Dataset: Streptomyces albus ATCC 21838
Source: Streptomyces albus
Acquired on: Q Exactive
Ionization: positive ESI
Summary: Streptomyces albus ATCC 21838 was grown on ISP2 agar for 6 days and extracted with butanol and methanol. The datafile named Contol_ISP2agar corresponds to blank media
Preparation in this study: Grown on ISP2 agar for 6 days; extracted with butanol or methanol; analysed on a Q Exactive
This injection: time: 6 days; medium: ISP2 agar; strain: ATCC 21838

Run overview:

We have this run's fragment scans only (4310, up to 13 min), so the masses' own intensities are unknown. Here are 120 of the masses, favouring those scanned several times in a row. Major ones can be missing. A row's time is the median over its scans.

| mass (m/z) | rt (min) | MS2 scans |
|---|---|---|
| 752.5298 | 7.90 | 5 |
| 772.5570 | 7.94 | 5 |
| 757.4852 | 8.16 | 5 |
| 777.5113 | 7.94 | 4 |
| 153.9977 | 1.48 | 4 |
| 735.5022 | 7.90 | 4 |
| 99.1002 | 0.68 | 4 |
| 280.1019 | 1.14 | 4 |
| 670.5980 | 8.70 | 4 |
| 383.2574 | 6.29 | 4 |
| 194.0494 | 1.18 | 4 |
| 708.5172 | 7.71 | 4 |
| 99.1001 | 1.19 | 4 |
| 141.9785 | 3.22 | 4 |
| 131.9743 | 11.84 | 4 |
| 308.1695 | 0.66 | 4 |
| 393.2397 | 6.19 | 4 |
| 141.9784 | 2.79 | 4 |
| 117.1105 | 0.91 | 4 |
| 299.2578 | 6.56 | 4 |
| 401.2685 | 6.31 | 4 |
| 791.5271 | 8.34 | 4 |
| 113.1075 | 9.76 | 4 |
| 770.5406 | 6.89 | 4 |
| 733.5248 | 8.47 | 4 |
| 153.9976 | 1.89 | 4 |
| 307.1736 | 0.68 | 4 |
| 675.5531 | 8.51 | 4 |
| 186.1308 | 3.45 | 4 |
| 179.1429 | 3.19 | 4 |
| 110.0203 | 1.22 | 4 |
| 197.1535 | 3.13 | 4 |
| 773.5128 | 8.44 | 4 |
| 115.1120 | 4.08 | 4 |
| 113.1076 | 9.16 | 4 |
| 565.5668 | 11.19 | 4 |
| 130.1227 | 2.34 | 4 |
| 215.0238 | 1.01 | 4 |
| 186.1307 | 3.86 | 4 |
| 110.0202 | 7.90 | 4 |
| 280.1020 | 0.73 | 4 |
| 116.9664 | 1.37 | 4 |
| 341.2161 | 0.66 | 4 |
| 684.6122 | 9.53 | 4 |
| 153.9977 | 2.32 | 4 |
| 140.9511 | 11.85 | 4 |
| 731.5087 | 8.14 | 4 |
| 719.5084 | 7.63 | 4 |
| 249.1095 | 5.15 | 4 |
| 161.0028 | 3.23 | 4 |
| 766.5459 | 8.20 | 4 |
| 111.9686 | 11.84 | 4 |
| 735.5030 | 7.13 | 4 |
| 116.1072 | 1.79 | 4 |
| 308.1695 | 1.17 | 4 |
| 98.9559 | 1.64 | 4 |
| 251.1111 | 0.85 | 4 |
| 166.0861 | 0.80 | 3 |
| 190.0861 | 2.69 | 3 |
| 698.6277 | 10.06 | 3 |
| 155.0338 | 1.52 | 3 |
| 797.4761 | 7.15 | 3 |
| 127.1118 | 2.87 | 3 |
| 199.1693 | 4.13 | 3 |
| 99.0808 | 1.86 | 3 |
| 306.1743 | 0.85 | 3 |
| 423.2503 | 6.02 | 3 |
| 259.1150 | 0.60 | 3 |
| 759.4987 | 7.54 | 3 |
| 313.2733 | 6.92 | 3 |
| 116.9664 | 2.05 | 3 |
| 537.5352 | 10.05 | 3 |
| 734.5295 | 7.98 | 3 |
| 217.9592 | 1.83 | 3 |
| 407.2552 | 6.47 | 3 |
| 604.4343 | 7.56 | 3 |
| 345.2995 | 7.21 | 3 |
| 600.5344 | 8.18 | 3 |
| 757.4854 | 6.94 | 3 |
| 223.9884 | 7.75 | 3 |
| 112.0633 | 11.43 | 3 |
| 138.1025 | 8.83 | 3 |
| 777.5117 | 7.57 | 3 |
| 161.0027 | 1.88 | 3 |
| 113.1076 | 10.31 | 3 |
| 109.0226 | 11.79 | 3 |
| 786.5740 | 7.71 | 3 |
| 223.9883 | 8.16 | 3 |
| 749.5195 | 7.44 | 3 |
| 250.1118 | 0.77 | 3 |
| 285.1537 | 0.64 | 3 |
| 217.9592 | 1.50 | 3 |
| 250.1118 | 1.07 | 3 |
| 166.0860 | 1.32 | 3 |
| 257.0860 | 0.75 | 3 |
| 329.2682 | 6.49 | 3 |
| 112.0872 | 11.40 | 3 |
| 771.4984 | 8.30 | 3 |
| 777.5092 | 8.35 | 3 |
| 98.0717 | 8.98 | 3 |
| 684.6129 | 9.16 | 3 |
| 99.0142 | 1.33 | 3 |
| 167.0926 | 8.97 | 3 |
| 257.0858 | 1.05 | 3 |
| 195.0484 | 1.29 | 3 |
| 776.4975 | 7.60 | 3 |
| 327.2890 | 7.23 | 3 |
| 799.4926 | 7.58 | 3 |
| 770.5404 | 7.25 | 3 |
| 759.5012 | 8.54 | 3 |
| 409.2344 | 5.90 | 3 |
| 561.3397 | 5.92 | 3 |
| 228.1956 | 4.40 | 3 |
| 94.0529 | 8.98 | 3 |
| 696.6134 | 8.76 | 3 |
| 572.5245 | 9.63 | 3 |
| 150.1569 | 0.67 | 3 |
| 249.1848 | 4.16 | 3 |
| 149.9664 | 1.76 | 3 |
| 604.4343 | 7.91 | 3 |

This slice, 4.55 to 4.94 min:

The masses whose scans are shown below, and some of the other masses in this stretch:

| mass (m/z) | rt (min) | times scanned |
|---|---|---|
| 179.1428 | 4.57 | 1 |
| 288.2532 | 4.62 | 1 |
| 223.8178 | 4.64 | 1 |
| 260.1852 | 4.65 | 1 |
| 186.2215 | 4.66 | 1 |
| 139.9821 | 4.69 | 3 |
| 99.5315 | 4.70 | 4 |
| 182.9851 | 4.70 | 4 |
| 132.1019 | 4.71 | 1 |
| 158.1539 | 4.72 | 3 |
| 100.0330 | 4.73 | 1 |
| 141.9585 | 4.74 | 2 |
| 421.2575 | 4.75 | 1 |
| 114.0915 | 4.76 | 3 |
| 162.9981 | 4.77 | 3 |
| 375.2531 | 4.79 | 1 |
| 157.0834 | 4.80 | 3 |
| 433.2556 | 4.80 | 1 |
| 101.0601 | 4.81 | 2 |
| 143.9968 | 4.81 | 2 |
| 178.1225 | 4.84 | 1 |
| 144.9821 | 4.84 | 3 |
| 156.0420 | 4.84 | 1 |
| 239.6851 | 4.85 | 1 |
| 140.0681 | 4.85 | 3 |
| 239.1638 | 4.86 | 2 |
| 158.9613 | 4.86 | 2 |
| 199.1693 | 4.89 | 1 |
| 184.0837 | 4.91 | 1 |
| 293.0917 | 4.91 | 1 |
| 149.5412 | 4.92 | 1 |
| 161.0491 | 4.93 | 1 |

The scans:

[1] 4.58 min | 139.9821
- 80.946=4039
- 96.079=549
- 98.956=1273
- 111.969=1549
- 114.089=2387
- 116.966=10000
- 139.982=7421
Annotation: Reads as inorganic or metal-containing ion.

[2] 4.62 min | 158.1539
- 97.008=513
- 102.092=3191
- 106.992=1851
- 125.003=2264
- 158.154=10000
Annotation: C9H20NO+; most likely C9H19NO as [M+H]+. No structure assigned.

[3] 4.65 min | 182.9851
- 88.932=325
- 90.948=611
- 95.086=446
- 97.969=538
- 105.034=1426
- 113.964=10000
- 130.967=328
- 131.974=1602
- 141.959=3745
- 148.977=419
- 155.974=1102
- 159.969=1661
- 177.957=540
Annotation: Reads as inorganic or metal-containing ion.

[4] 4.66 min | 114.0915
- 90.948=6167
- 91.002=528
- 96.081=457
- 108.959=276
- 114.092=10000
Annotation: Composition C6H12NO+; not identified further.

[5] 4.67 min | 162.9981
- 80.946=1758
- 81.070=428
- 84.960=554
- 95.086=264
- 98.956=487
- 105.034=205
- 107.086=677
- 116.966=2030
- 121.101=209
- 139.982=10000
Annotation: Reads as inorganic or metal-containing ion. A better scan would help confirm this.

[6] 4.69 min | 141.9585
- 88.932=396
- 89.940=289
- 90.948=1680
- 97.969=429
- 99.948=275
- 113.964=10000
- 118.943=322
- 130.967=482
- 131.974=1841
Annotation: Reads as inorganic or metal-containing ion.

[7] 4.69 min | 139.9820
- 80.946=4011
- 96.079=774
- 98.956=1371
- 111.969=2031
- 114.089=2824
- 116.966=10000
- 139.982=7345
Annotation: Reads as inorganic or metal-containing ion.

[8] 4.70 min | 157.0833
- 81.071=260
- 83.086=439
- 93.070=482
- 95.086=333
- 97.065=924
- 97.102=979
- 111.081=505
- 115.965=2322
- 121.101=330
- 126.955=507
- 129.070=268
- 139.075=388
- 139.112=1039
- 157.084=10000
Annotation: Not annotated.

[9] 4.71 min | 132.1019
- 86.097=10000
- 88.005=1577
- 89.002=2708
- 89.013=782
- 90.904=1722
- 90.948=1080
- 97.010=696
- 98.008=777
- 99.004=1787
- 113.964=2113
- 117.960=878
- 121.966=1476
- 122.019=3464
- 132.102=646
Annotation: Tentatively Leucine, CC(C)CC(N)C(=O)O or a related isomer (C6H13NO2, [M+H]+). Some main peaks are unassigned, so the spectrum may be mixed.

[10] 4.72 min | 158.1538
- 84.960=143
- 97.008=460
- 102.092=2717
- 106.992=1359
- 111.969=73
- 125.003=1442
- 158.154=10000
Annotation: C9H20NO+; most likely C9H19NO as [M+H]+. No structure assigned.

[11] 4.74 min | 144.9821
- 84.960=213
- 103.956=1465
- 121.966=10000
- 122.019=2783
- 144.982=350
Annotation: Reads as inorganic or metal-containing ion.

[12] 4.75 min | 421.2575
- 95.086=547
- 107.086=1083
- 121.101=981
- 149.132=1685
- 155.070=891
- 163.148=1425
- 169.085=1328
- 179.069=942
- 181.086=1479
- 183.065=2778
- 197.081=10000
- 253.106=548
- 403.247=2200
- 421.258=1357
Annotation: Assigned ions: 403.247 C24H35O5+, 197.081 C10H13O4+, 183.065 C9H11O4+, 181.086 C10H13O3+, 163.148 C12H19+, 149.132 C11H17+. Best ion formula, uncertain: C24H37O6+.

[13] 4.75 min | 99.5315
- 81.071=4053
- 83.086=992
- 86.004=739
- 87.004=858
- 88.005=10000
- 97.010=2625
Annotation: Not annotated.

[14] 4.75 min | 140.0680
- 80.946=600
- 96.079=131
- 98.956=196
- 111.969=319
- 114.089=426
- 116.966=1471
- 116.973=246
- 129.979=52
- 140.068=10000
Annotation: Reads as inorganic or metal-containing ion.

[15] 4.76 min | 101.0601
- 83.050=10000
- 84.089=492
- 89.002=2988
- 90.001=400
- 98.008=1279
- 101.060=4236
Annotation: C5H9O2+; most likely C5H8O2 as [M+H]+. No structure assigned.
Ranked candidates for C5H8O2 [M+H]+:
- Glutaraldehyde, O=CCCCC=O: 14%
- 3,3-Dimethylacrylic acid, CC(C)=CC(=O)O: 3%
- none of these: 83%

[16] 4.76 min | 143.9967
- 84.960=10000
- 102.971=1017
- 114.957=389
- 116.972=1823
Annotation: Reads as inorganic or metal-containing ion.

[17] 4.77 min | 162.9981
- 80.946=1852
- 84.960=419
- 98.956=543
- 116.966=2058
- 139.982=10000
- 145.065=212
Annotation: Reads as inorganic or metal-containing ion.

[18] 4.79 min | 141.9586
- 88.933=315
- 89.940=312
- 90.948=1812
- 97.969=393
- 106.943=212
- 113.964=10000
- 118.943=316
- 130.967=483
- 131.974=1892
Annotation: Reads as inorganic or metal-containing ion.

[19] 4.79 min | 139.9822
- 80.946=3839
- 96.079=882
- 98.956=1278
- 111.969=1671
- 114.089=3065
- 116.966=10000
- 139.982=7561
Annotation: Reads as inorganic or metal-containing ion.

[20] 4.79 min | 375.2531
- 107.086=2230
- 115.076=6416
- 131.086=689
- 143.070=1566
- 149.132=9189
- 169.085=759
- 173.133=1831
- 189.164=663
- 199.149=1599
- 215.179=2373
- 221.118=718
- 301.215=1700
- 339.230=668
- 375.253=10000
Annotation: Peaks explained: 149.132 C11H17+, 115.076 C6H11O2+. Best ion formula, uncertain: C23H35O4+.
Ranked candidates for C23H34O4 [M+H]+:
- CC12C=CC3(CCC4C(C)(COC(=O)CC(=O)O)CCCC4(C)C3CC1)C2: 7%
- C=CC1(C)CCC2C(=CCC3C(C)(COC(=O)CC(=O)O)CCCC23C)C1: 7%
- Sarcotin J, COC(=O)C(O)CC(C)=CCCC(C)C=CC=C(C)CCCc1ccoc1: 4%
- none of these: 82%

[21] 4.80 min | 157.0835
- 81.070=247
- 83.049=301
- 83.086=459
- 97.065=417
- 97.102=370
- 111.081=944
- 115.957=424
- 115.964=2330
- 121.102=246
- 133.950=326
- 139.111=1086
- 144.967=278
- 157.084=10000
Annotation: By mass alone: 83.049 C5H7O+.

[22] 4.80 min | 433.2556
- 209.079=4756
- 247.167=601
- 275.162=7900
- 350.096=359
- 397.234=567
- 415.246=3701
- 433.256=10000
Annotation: Assigned ions: 415.246 C23H36NaO5+, 275.162 C15H24NaO3+, 209.079 C9H14NaO4+. Best ion formula, uncertain: C23H38NaO6+.

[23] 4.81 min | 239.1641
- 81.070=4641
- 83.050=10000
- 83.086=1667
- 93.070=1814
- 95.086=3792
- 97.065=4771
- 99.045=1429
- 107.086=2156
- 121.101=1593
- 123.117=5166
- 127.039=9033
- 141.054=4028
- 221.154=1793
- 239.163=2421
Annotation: Assigned ions: 127.039 C6H7O3+, 123.117 C9H15+, 97.065 C6H9O+, 83.050 C5H7O+. Composition C14H23O3+; not identified further.

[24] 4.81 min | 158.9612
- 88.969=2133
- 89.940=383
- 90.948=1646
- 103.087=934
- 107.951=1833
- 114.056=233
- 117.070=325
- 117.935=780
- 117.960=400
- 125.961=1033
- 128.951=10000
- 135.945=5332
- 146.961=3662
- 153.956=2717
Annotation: Reads as inorganic or metal-containing ion.

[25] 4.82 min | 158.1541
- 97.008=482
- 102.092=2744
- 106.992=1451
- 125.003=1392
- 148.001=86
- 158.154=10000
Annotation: C9H20NO+; most likely C9H19NO as [M+H]+. No structure assigned.

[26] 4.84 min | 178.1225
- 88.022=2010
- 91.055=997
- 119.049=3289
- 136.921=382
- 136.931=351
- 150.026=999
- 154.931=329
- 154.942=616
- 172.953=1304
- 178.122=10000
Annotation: Fragment formulas: 119.049 C8H7O+, 91.055 C7H7+. Composition C11H16NO+; not identified further.

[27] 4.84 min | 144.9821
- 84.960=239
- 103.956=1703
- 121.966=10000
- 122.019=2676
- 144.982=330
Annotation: Reads as inorganic or metal-containing ion.

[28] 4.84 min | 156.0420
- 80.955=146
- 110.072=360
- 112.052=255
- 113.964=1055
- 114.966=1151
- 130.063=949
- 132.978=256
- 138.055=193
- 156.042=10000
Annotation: Losses from the precursor: CO2 to 112.052.

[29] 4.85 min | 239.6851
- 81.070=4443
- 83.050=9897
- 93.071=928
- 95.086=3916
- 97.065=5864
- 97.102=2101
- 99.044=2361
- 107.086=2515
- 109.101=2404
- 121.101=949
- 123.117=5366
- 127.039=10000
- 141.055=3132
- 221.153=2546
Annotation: Not annotated.

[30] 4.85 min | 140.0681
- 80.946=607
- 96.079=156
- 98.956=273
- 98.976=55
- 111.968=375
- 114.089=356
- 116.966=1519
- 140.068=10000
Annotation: Reads as inorganic or metal-containing ion.

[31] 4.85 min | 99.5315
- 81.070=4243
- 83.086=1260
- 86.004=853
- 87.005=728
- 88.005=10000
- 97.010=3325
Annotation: Not annotated.

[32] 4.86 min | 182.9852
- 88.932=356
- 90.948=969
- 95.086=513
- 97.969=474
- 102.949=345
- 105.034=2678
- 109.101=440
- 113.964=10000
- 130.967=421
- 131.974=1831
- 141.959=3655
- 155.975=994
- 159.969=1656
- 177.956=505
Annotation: Reads as inorganic or metal-containing ion.

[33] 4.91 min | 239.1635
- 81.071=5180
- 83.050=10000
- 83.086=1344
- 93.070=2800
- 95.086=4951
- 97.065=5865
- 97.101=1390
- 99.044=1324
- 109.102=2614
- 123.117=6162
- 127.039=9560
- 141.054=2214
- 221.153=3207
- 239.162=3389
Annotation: Peaks explained: 127.039 C6H7O3+, 83.050 C5H7O+. Composition C14H23O3+; not identified further.

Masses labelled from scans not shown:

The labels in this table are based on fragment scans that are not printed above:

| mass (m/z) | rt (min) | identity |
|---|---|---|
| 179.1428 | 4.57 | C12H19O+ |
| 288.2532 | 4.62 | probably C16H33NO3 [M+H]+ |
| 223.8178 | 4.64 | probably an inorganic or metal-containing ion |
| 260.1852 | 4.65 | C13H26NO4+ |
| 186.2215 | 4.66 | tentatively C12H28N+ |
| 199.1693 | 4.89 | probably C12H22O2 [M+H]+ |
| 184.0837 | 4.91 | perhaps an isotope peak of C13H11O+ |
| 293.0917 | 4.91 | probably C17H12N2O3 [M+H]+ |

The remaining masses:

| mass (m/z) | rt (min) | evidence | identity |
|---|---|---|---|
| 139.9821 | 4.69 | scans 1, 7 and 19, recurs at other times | probably an inorganic or metal-containing ion (perhaps background, or a peak's tail) |
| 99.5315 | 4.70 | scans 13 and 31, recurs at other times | unlabelled (perhaps background, or a peak's tail) |
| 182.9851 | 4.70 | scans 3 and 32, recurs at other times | probably an inorganic or metal-containing ion (perhaps background, or a peak's tail) |
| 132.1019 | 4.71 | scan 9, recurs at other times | tentatively Leucine or an isomer, C6H13NO2 [M+H]+ (the spectrum may be mixed) (perhaps background, or a peak's tail) |
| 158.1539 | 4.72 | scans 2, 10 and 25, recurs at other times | probably C9H19NO [M+H]+ (perhaps background, or a peak's tail) |
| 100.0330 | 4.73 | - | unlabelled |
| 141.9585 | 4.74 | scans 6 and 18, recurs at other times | probably an inorganic or metal-containing ion (perhaps background, or a peak's tail) |
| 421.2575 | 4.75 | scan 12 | tentatively C24H37O6+ |
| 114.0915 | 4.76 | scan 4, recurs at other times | probably C6H12NO+ (perhaps background, or a peak's tail) |
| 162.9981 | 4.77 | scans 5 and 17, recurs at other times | probably an inorganic or metal-containing ion (perhaps background, or a peak's tail) |
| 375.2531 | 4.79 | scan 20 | tentatively C23H35O4+ |
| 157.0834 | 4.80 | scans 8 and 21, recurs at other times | unlabelled (perhaps background, or a peak's tail) |
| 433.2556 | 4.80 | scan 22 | tentatively C23H38NaO6+ |
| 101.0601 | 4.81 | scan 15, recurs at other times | probably C5H8O2 [M+H]+ (perhaps background, or a peak's tail) |
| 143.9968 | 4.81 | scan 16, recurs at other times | probably an inorganic or metal-containing ion (perhaps background, or a peak's tail) |
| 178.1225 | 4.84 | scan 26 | probably C11H16NO+ |
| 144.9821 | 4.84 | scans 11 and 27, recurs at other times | probably an inorganic or metal-containing ion (perhaps background, or a peak's tail) |
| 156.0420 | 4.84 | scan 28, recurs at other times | unlabelled (perhaps background, or a peak's tail) |
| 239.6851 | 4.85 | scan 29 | unlabelled |
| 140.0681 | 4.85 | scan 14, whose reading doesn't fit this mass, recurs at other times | unlabelled (perhaps background, or a peak's tail) |
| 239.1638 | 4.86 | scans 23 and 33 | C14H23O3+ |
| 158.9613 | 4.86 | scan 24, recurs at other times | probably an inorganic or metal-containing ion (perhaps background, or a peak's tail) |
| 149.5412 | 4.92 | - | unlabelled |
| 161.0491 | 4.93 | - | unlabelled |